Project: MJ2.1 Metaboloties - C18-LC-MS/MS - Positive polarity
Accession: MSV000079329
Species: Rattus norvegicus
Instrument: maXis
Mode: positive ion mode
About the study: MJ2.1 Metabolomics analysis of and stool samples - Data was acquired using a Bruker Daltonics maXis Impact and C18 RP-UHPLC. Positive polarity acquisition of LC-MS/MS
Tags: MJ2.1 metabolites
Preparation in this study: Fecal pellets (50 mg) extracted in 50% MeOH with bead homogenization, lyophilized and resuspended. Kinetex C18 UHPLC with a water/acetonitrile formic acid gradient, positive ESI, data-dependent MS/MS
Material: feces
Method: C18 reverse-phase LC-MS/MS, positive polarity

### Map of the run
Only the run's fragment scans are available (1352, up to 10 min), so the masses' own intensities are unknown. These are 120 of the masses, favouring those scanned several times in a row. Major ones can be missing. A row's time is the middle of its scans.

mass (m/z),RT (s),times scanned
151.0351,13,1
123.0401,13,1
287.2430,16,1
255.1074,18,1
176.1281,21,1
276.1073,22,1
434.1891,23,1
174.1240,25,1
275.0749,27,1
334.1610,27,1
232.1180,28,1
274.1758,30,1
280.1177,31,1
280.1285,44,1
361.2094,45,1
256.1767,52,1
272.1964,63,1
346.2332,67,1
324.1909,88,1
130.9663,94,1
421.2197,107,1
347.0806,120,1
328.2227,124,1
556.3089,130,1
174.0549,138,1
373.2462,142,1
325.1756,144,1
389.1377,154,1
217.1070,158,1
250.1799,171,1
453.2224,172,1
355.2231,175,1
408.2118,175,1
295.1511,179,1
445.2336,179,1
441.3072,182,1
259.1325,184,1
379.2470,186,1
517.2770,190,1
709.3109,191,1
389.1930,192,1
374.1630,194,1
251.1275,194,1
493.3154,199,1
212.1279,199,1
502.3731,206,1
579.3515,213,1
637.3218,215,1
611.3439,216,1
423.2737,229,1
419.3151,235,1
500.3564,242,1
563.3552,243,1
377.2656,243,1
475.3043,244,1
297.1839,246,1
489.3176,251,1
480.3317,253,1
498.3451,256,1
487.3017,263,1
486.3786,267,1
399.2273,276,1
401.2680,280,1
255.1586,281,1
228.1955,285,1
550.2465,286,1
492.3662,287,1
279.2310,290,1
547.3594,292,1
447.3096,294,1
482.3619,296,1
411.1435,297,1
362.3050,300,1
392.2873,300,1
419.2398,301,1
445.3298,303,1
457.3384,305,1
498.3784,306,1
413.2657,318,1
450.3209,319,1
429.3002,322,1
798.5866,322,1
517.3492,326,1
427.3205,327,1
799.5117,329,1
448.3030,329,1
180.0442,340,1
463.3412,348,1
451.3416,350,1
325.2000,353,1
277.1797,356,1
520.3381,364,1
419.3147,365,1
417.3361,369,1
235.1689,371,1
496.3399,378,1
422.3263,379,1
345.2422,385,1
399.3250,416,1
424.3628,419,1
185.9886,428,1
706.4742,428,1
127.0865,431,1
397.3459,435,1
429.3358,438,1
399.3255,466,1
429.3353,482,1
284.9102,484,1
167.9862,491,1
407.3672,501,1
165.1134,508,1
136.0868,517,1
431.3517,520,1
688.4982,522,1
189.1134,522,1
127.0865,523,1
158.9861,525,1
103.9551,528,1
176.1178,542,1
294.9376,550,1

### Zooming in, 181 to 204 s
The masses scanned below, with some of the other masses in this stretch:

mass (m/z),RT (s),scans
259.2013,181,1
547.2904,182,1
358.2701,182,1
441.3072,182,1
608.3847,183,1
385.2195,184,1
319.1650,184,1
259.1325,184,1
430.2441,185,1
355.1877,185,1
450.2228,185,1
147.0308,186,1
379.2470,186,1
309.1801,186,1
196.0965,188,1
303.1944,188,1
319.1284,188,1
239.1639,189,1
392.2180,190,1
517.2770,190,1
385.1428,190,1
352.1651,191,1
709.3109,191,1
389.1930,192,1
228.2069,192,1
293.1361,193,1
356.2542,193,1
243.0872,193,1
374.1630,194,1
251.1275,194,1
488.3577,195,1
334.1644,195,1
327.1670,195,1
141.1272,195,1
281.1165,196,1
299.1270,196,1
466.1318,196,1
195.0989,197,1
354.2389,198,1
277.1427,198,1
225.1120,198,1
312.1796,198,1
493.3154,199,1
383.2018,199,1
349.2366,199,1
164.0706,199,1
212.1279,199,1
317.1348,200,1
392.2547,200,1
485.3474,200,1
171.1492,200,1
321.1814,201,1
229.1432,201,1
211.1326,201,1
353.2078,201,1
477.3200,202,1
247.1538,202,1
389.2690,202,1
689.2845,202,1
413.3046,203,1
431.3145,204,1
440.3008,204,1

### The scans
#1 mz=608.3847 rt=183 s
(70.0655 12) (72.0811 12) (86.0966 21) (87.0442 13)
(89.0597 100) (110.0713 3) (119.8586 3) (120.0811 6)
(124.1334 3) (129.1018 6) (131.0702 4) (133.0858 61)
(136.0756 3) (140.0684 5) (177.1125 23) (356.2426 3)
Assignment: Ion formula C26H58NO14+; adduct and structure open. (p = 1.00). Class: Organooxygen compounds.
Assigned peaks: m/z 87.0442 C4H7O2+; m/z 89.0597 C4H9O2+; m/z 131.0702 C6H11O3+; m/z 133.0858 C6H13O3+; m/z 177.1125 C8H17O4+

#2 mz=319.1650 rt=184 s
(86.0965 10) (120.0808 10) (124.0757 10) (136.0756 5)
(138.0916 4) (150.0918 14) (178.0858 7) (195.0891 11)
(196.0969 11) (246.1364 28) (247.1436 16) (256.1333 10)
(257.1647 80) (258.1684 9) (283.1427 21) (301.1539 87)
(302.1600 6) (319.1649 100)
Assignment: C17H23N2O4+; most likely C17H22N2O4 as [M+H]+. No structure assigned. (p = 0.91).
Assigned peaks: m/z 86.0965 C5H12N+; m/z 120.0808 C8H10N+; m/z 124.0757 C7H10NO+; m/z 136.0756 C8H10NO+; m/z 138.0916 C8H12NO+; m/z 150.0918 C9H12NO+; m/z 178.0858 C10H12NO2+; m/z 195.0891 C10H13NO3+•; m/z 196.0969 C10H14NO3+; m/z 246.1364 C14H18N2O2+•; m/z 247.1436 C14H19N2O2+; m/z 256.1333 C16H18NO2+; m/z 257.1647 C16H21N2O+; m/z 283.1427 C17H19N2O2+; m/z 301.1539 C17H21N2O3+; m/z 319.1649 precursor

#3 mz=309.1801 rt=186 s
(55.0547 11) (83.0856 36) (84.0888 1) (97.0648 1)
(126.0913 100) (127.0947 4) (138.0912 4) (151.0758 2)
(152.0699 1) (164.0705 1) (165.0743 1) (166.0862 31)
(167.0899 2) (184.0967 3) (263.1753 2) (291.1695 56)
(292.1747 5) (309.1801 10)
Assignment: Ion formula probably C16H25N2O4+. This ion alone may not settle the call. (p = 0.53).
Assigned peaks: m/z 55.0547 C4H7+; m/z 83.0856 C6H11+; m/z 126.0913 C7H12NO+; m/z 138.0912 C8H12NO+; m/z 166.0862 C9H12NO2+; m/z 291.1695 C16H23N2O3+; m/z 309.1801 precursor

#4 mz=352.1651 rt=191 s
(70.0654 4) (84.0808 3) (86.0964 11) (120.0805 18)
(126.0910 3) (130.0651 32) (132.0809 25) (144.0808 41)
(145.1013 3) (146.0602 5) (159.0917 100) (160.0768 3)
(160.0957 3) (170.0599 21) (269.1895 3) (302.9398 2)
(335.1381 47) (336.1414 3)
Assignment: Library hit: Trp-Phe; C20H21N3O3; [M+H]+; [nH]1cc(CC(N)C(=O)NC(Cc2ccccc2)C(=O)O)c2ccccc12. Stereochemistry is not determined. Compound class: Organic acids and derivatives > Carboxylic acids and derivatives.
Assigned peaks: m/z 120.0805 C8H10N+ phenylalanine immonium; m/z 130.0651 C9H8N+ indolylmethyl (quinolinium); m/z 132.0809 C9H10N+ from *Cc1c[nH]c2ccccc12; m/z 144.0808 C10H10N+; m/z 146.0602 C9H8NO+; m/z 159.0917 C10H11N2+ tryptophan immonium; m/z 170.0599 C11H8NO+; m/z 335.1381 C20H19N2O3+

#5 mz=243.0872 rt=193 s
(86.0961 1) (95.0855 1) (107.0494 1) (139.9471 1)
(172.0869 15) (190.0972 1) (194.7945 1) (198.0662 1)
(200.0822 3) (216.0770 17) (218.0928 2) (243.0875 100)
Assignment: C12H10N4O2, seen as [M+H]+. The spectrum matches lumichrome, Cc1cc2nc3nc(O)nc(O)c3nc2cc1C (MSI level 2). Isomers are not excluded. (Organoheterocyclic compounds / Pteridines and derivatives).
Assigned peaks: m/z 172.0869 C10H10N3+; m/z 198.0662 C11H8N3O+; m/z 200.0822 C11H10N3O+; m/z 216.0770 C11H10N3O2+; m/z 243.0875 precursor

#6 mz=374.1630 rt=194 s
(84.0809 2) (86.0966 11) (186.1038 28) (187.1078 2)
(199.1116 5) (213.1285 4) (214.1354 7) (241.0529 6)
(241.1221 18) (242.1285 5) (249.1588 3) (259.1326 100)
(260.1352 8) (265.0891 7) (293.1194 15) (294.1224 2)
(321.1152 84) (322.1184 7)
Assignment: C17H28NO6S+; most likely C17H24O6S as [M+NH4]+. No structure assigned. (p = 0.95).
Assigned peaks: m/z 186.1038 C13H14O+•; m/z 199.1116 C14H15O+; m/z 213.1285 C15H17O+; m/z 241.0529 C11H13O4S+; m/z 241.1221 C16H17O2+; m/z 259.1326 C16H19O3+; m/z 265.0891 C14H17O3S+; m/z 293.1194 C16H21O3S+; m/z 321.1152 C17H21O4S+

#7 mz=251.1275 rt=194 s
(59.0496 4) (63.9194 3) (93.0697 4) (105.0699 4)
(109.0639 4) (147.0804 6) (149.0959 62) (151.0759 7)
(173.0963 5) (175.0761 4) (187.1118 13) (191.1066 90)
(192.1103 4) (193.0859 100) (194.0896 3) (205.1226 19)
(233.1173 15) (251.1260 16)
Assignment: C14H19O4+; most likely C14H18O4 as [M+H]+. No structure assigned. (p = 0.94).
Assigned peaks: m/z 109.0639 C7H9O+; m/z 147.0804 C10H11O+; m/z 149.0959 C10H13O+; m/z 151.0759 C9H11O2+; m/z 173.0963 C12H13O+; m/z 175.0761 C11H11O2+; m/z 187.1118 C13H15O+; m/z 191.1066 C12H15O2+; m/z 193.0859 C11H13O3+; m/z 205.1226 C13H17O2+; m/z 233.1173 C14H17O3+; m/z 251.1260 precursor

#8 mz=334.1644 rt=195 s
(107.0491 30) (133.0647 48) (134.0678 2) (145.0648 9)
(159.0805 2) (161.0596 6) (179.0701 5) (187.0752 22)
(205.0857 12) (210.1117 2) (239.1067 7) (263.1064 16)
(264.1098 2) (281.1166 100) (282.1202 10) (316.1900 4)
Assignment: C18H24NO5+; most likely C18H20O5 as [M+NH4]+. No structure assigned. (p = 0.98).
Assigned peaks: m/z 107.0491 C7H7O+; m/z 133.0647 C9H9O+; m/z 145.0648 C10H9O+; m/z 161.0596 C10H9O2+; m/z 179.0701 C10H11O3+; m/z 187.0752 C12H11O2+; m/z 205.0857 C12H13O3+; m/z 239.1067 C16H15O2+; m/z 263.1064 C18H15O2+; m/z 281.1166 C18H17O3+

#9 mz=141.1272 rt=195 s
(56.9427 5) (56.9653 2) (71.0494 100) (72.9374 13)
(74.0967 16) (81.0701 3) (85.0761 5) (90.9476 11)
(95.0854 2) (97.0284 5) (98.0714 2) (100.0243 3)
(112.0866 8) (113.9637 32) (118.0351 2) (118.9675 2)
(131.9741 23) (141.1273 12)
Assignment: C9H17O+; most likely C9H16O as [M+H]+. No structure assigned. (p = 0.98). Class: Organooxygen compounds.
Assigned peaks: m/z 71.0494 C4H7O+; m/z 141.1273 precursor
Ranked candidates for C9H16O [M+H]+: 3-nonen-2-one, CCCCCC=CC(C)=O: 0.47; nona-1,3-dien-1-ol, CCCCCC=CC=CO: 0.09; 6-methylocta-1,3-dien-1-ol, CCC(C)CC=CC=CO: 0.07; 6-methyloct-3-en-2-one, CCC(C)CC=CC(C)=O: 0.03; none of these: 0.34

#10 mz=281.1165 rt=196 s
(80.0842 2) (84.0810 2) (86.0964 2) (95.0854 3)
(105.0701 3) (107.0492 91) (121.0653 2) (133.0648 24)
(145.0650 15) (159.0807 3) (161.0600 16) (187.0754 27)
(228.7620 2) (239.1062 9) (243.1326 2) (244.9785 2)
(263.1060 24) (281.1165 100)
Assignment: Elutes with scan 8, and together they fit one molecule, C18H20O5, as [M+NH4]+ there and [M+H-2H2O]+ here. That would make the ion C18H17O3+.
Assigned peaks: m/z 107.0492 C7H7O+; m/z 133.0648 C9H9O+; m/z 145.0650 C10H9O+; m/z 161.0600 C10H9O2+; m/z 187.0754 C12H11O2+; m/z 239.1062 C16H15O2+; m/z 263.1060 C18H15O2+; m/z 281.1165 precursor

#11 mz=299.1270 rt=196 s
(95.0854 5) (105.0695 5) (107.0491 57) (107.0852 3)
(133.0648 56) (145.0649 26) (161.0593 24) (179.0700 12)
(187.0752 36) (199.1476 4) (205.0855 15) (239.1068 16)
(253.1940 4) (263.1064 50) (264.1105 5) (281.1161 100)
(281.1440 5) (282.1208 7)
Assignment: Elutes with scan 8, and together they fit one molecule, C18H20O5, as [M+NH4]+ there and [M+H-H2O]+ here. Going by this scan only: Neutral formula C18H18O4 ([M+H]+); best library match Enterolactone, SMILES O=C1OCC(Cc2cccc(O)c2)C1Cc1cccc(O)c1. Belongs to Furanoid lignans.
Assigned peaks: m/z 107.0491 C7H7O+ from *Cc1cccc(O)c1; m/z 133.0648 C9H9O+; m/z 145.0649 C10H9O+; m/z 161.0593 C10H9O2+; m/z 179.0700 C10H11O3+; m/z 187.0752 C12H11O2+; m/z 205.0855 C12H13O3+; m/z 239.1068 C16H15O2+; m/z 263.1064 C18H15O2+; m/z 281.1161 C18H17O3+

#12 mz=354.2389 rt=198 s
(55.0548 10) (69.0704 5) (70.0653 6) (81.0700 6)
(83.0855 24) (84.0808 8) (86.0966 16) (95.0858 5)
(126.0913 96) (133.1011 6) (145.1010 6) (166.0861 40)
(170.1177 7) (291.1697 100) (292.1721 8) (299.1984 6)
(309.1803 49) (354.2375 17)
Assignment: Ion formula C18H32N3O4+; adduct and structure open. (p = 0.96).
Assigned peaks: m/z 55.0548 C4H7+; m/z 69.0704 C5H9+; m/z 70.0653 C4H8N+; m/z 81.0700 C6H9+; m/z 83.0855 C6H11+; m/z 84.0808 C5H10N+; m/z 86.0966 C5H12N+; m/z 95.0858 C7H11+; m/z 126.0913 C7H12NO+; m/z 133.1011 C10H13+; m/z 145.1010 C11H13+; m/z 166.0861 C9H12NO2+; m/z 170.1177 C9H16NO2+; m/z 291.1697 C16H23N2O3+; m/z 309.1803 C16H25N2O4+; m/z 354.2375 precursor

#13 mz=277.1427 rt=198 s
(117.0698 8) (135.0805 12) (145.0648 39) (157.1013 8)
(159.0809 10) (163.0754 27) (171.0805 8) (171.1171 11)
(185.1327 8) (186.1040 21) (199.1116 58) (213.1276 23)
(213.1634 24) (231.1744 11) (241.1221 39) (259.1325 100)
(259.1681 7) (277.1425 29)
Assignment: Ion formula C16H21O4+; adduct and structure open. (p = 1.00).
Assigned peaks: m/z 117.0698 C9H9+; m/z 135.0805 C9H11O+; m/z 145.0648 C10H9O+; m/z 157.1013 C12H13+; m/z 159.0809 C11H11O+; m/z 163.0754 C10H11O2+; m/z 171.0805 C12H11O+; m/z 171.1171 C13H15+; m/z 185.1327 C14H17+; m/z 186.1040 C13H14O+•; m/z 199.1116 C14H15O+; m/z 213.1276 C15H17O+; m/z 241.1221 C16H17O2+; m/z 259.1325 C16H19O3+; m/z 277.1425 precursor

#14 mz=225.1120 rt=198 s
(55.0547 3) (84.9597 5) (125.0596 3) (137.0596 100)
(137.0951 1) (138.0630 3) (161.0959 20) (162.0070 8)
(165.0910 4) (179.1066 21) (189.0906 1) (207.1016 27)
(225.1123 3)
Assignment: C12H17O4+; most likely C12H16O4 as [M+H]+. No structure assigned. (p = 0.99).
Assigned peaks: m/z 137.0596 C8H9O2+; m/z 161.0959 C11H13O+; m/z 165.0910 C10H13O2+; m/z 179.1066 C11H15O2+; m/z 207.1016 C12H15O3+; m/z 225.1123 precursor

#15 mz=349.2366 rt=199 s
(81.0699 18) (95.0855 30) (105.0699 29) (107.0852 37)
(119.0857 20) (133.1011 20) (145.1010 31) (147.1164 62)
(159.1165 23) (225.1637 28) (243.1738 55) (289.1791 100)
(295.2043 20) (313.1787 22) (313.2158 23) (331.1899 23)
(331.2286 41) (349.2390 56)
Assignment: Ion formula C21H33O4+; adduct and structure open. (p = 1.00).
Assigned peaks: m/z 81.0699 C6H9+; m/z 95.0855 C7H11+; m/z 105.0699 C8H9+; m/z 107.0852 C8H11+; m/z 119.0857 C9H11+; m/z 133.1011 C10H13+; m/z 145.1010 C11H13+; m/z 147.1164 C11H15+; m/z 159.1165 C12H15+; m/z 243.1738 C17H23O+; m/z 289.1791 C18H25O3+; m/z 295.2043 C21H27O+; m/z 313.2158 C21H29O2+; m/z 349.2390 precursor

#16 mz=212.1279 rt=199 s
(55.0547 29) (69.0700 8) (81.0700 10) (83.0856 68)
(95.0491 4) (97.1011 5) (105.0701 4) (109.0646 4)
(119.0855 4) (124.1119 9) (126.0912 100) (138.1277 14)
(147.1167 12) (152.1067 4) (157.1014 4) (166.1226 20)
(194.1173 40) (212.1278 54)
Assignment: Ion formula C11H18NO3+; adduct and structure open. (p = 1.00).
Assigned peaks: m/z 55.0547 C4H7+; m/z 69.0700 C5H9+; m/z 81.0700 C6H9+; m/z 83.0856 C6H11+; m/z 97.1011 C7H13+; m/z 124.1119 C8H14N+; m/z 126.0912 C7H12NO+; m/z 138.1277 C9H16N+; m/z 152.1067 C9H14NO+; m/z 166.1226 C10H16NO+; m/z 194.1173 C11H16NO2+; m/z 212.1278 precursor

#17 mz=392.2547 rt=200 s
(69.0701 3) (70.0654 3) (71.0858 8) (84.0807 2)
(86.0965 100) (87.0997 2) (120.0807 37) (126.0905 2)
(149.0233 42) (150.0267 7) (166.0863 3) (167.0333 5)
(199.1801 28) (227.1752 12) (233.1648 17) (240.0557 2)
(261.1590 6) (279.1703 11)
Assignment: C21H34N3O4+; most likely C21H33N3O4 as [M+H]+. No structure assigned. (p = 0.97).
Assigned peaks: m/z 71.0858 C5H11+; m/z 86.0965 C5H12N+; m/z 120.0807 C8H10N+; m/z 149.0233 C8H5O3+; m/z 167.0333 C8H7O4+; m/z 199.1801 C11H23N2O+; m/z 227.1752 C12H23N2O2+; m/z 233.1648 C14H21N2O+; m/z 261.1590 C15H21N2O2+; m/z 279.1703 C15H23N2O3+
Ranked candidates for C21H33N3O4 [M+H]+: Ile-Phe-Ile, CCC(C)C(N)C(=O)NC(Cc1ccccc1)C(=O)NC(C(=O)O)C(C)CC: 0.09; Leu-Phe-Ile, CCC(C)C(NC(=O)C(Cc1ccccc1)NC(=O)C(N)CC(C)C)C(=O)O: 0.07; Leu-Phe-Leu, CC(C)CC(N)C(=O)NC(Cc1ccccc1)C(=O)NC(CC(C)C)C(=O)O: 0.05; Ile-Phe-Leu, CCC(C)C(N)C(=O)NC(Cc1ccccc1)C(=O)NC(CC(C)C)C(=O)O: 0.03; none of these: 0.76

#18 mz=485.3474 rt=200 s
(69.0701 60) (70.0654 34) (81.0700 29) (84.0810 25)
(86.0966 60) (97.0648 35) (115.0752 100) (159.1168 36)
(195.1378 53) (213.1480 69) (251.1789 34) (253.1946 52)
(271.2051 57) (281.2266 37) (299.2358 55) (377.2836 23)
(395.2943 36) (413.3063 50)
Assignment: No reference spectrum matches. Formula candidates: C28H45N4O3+, score 0.13. Fragments with one fitting formula: 159.1168 C12H15+, 97.0648 C6H9O+, 86.0966 C5H12N+, 84.0810 C5H10N+, 81.0700 C6H9+, 70.0654 C4H8N+, 69.0701 C5H9+. Possible markers: 86.0966 (leucine or isoleucine immonium), 84.0810 (lysine or pipecolate immonium), 70.0654 (proline immonium).

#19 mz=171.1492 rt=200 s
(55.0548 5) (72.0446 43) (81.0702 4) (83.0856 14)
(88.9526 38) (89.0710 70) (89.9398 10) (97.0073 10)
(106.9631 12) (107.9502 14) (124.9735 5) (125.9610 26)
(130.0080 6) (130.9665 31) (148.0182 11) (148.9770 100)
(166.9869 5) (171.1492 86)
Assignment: Ion formula probably C9H19N2O+. Some main peaks are unassigned, so the spectrum may be mixed.

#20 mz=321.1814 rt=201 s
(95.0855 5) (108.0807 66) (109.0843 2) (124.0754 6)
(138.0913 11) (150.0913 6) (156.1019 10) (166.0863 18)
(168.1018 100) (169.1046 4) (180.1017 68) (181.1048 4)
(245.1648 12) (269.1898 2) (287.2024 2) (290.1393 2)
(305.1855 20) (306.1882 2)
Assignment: Ion formula probably C17H25N2O4+. This scan alone may not settle the call. (p = 0.75).
Assigned peaks: m/z 95.0855 C7H11+; m/z 108.0807 C7H10N+; m/z 124.0754 C7H10NO+; m/z 138.0913 C8H12NO+; m/z 150.0913 C9H12NO+; m/z 156.1019 C8H14NO2+; m/z 166.0863 C9H12NO2+; m/z 168.1018 C9H14NO2+; m/z 180.1017 C10H14NO2+; m/z 245.1648 C15H21N2O+

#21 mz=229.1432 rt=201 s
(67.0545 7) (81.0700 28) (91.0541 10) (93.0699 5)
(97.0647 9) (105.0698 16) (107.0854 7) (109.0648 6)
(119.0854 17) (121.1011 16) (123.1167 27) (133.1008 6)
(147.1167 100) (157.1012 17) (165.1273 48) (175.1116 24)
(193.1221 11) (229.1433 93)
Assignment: Lipid FA 12:2;O2 (C12H20O4, [M+H]+), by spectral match. Only the carbons, unsaturation and extra oxygens of the chain are known. (fatty acid).
Assigned peaks: m/z 67.0545 C5H7+; m/z 81.0700 C6H9+; m/z 91.0541 C7H7+; m/z 93.0699 C7H9+; m/z 97.0647 C6H9O+; m/z 105.0698 C8H9+; m/z 107.0854 C8H11+; m/z 109.0648 C7H9O+; m/z 119.0854 C9H11+; m/z 121.1011 C9H13+; m/z 123.1167 C9H15+; m/z 133.1008 C10H13+; m/z 147.1167 C11H15+; m/z 157.1012 C12H13+; m/z 165.1273 C11H17O+; m/z 175.1116 C12H15O+; m/z 193.1221 C12H17O2+; m/z 229.1433 precursor

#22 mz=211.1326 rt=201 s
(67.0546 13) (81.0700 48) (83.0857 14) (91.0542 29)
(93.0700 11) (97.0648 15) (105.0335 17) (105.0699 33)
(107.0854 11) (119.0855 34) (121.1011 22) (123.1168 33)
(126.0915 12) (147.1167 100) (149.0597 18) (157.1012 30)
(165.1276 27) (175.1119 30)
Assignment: Appears at about the same time as scan 21, and the two masses fit one molecule, C12H20O4, as [M+H]+ there and [M+H-H2O]+ here. So this ion is probably C12H19O3+.
Assigned peaks: m/z 67.0546 C5H7+; m/z 81.0700 C6H9+; m/z 83.0857 C6H11+; m/z 91.0542 C7H7+; m/z 93.0700 C7H9+; m/z 97.0648 C6H9O+; m/z 105.0335 C7H5O+; m/z 105.0699 C8H9+; m/z 107.0854 C8H11+; m/z 119.0855 C9H11+; m/z 121.1011 C9H13+; m/z 123.1168 C9H15+; m/z 147.1167 C11H15+; m/z 149.0597 C9H9O2+; m/z 157.1012 C12H13+; m/z 165.1276 C11H17O+; m/z 175.1119 C12H15O+

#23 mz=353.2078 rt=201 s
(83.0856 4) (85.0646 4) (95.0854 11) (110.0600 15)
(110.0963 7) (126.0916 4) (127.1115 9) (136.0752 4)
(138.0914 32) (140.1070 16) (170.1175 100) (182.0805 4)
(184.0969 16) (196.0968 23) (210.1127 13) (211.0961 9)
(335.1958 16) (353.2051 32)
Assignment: Ion formula probably C18H29N2O5+. This scan alone may not settle the call. (p = 0.87).
Assigned peaks: m/z 95.0854 C7H11+; m/z 110.0600 C6H8NO+; m/z 110.0963 C7H12N+; m/z 127.1115 C8H15O+; m/z 136.0752 C8H10NO+; m/z 138.0914 C8H12NO+; m/z 140.1070 C8H14NO+; m/z 170.1175 C9H16NO2+; m/z 182.0805 C9H12NO3+; m/z 184.0969 C9H14NO3+; m/z 196.0968 C10H14NO3+; m/z 210.1127 C11H16NO3+; m/z 211.0961 C11H15O4+; m/z 335.1958 C18H27N2O4+; m/z 353.2051 precursor

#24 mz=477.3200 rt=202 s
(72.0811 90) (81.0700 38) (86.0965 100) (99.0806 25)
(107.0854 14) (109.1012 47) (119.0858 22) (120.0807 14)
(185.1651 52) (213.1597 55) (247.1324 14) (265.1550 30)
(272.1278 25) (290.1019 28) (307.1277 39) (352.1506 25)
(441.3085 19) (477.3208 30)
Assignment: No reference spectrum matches. No formula scored well. Fragments with one fitting formula: 120.0807 C8H10N+, 119.0858 C9H11+, 109.1012 C8H13+, 107.0854 C8H11+, 99.0806 C6H11O+, 86.0965 C5H12N+, 81.0700 C6H9+, 72.0811 C4H10N+. Possible markers: 86.0965 (leucine or isoleucine immonium).

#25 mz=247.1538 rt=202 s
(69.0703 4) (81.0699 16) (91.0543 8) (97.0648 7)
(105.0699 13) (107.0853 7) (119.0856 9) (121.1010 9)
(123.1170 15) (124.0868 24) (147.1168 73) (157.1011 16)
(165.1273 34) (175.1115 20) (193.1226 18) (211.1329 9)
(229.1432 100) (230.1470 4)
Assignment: C12H23O5+; most likely C12H22O5 as [M+H]+. No structure assigned. (p = 0.99).
Assigned peaks: m/z 81.0699 C6H9+; m/z 91.0543 C7H7+; m/z 97.0648 C6H9O+; m/z 105.0699 C8H9+; m/z 107.0853 C8H11+; m/z 119.0856 C9H11+; m/z 121.1010 C9H13+; m/z 123.1170 C9H15+; m/z 147.1168 C11H15+; m/z 157.1011 C12H13+; m/z 165.1273 C11H17O+; m/z 175.1115 C12H15O+; m/z 193.1226 C12H17O2+; m/z 211.1329 C12H19O3+; m/z 229.1432 C12H21O4+
Ranked candidates for C12H22O5 [M+H]+: 3-hydroxydodecanedioic acid, O=C(O)CCCCCCCCC(O)CC(=O)O: 0.43; 6-hydroxydodecanedioic acid, O=C(O)CCCCCC(O)CCCCC(=O)O: 0.08; 5-hydroxydodecanedioic acid, O=C(O)CCCCCCC(O)CCCC(=O)O: 0.05; none of these: 0.44

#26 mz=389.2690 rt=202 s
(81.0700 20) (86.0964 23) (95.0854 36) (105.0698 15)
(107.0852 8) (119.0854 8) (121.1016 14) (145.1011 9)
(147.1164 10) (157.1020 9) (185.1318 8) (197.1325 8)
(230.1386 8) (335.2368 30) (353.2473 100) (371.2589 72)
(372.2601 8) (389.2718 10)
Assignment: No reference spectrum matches. No formula scored well. Mass differences fit H2O to 371.2589, 2 H2O to 353.2473, 3 H2O to 335.2368. Fragments with one fitting formula: 157.1020 C12H13+, 147.1164 C11H15+, 145.1011 C11H13+, 121.1016 C9H13+, 119.0854 C9H11+, 107.0852 C8H11+, 105.0698 C8H9+, 95.0854 C7H11+, 86.0964 C5H12N+, 81.0700 C6H9+. Possible markers: 86.0964 (leucine or isoleucine immonium).

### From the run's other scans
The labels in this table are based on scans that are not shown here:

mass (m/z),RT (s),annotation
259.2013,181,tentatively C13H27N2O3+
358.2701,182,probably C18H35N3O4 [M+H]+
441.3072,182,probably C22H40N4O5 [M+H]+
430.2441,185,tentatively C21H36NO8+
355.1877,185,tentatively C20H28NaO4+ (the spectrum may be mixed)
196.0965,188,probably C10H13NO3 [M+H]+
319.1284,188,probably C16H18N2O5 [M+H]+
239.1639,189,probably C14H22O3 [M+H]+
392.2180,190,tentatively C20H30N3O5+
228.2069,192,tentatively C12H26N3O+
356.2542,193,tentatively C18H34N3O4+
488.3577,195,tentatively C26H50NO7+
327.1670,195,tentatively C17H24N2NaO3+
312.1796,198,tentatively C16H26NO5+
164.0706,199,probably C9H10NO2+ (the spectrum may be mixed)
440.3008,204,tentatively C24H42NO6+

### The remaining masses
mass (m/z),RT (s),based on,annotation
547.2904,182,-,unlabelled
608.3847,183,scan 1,C26H58NO14+
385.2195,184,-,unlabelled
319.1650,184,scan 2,probably C17H22N2O4 [M+H]+
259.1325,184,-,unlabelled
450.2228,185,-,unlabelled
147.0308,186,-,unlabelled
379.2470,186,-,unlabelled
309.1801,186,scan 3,tentatively C16H25N2O4+
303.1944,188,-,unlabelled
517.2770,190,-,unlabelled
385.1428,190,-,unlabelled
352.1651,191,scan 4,"putatively Trp-Phe, C20H21N3O3 [M+H]+"
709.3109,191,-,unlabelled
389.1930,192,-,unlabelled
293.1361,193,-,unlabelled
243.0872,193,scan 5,"putatively lumichrome, C12H10N4O2 [M+H]+"
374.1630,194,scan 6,probably C17H24O6S [M+NH4]+
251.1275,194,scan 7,probably C14H18O4 [M+H]+
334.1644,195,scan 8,probably C18H20O5 [M+NH4]+
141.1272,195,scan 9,probably C9H16O [M+H]+
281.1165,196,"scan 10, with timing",probably [M+H-H2O]+ of the molecule that gives 299.1270 (putatively Enterolactone)
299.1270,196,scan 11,"putatively Enterolactone, C18H18O4 [M+H]+"
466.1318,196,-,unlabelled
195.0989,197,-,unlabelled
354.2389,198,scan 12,C18H32N3O4+
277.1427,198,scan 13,C16H21O4+
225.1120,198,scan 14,probably C12H16O4 [M+H]+
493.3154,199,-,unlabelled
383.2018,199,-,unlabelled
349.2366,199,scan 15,C21H33O4+
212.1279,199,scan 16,C11H18NO3+
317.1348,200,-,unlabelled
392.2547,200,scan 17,probably C21H33N3O4 [M+H]+
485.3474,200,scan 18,unlabelled
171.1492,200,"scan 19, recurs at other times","tentatively C9H19N2O+ (the spectrum may be mixed) (perhaps background, or a peak's tail)"
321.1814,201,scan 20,tentatively C17H25N2O4+
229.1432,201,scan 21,"putatively FA 12:2;O2, C12H20O4 [M+H]+"
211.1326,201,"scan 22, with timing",probably [M+H-H2O]+ of the molecule that gives 229.1432 (putatively FA 12:2;O2)
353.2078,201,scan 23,tentatively C18H29N2O5+
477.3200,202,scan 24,unlabelled
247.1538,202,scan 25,probably C12H22O5 [M+H]+
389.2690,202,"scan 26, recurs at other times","unlabelled (perhaps background, or a peak's tail)"
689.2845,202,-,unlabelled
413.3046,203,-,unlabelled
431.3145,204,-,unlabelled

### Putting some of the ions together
- At 196 s, 2 masses probably come from one molecule, putatively Enterolactone (C18H18O4): 299.1270 [M+H]+ and 281.1165 [M+H-H2O]+.
- At 201 s, 2 masses probably come from one molecule, putatively FA 12:2;O2 (C12H20O4): 229.1432 [M+H]+ and 211.1326 [M+H-H2O]+.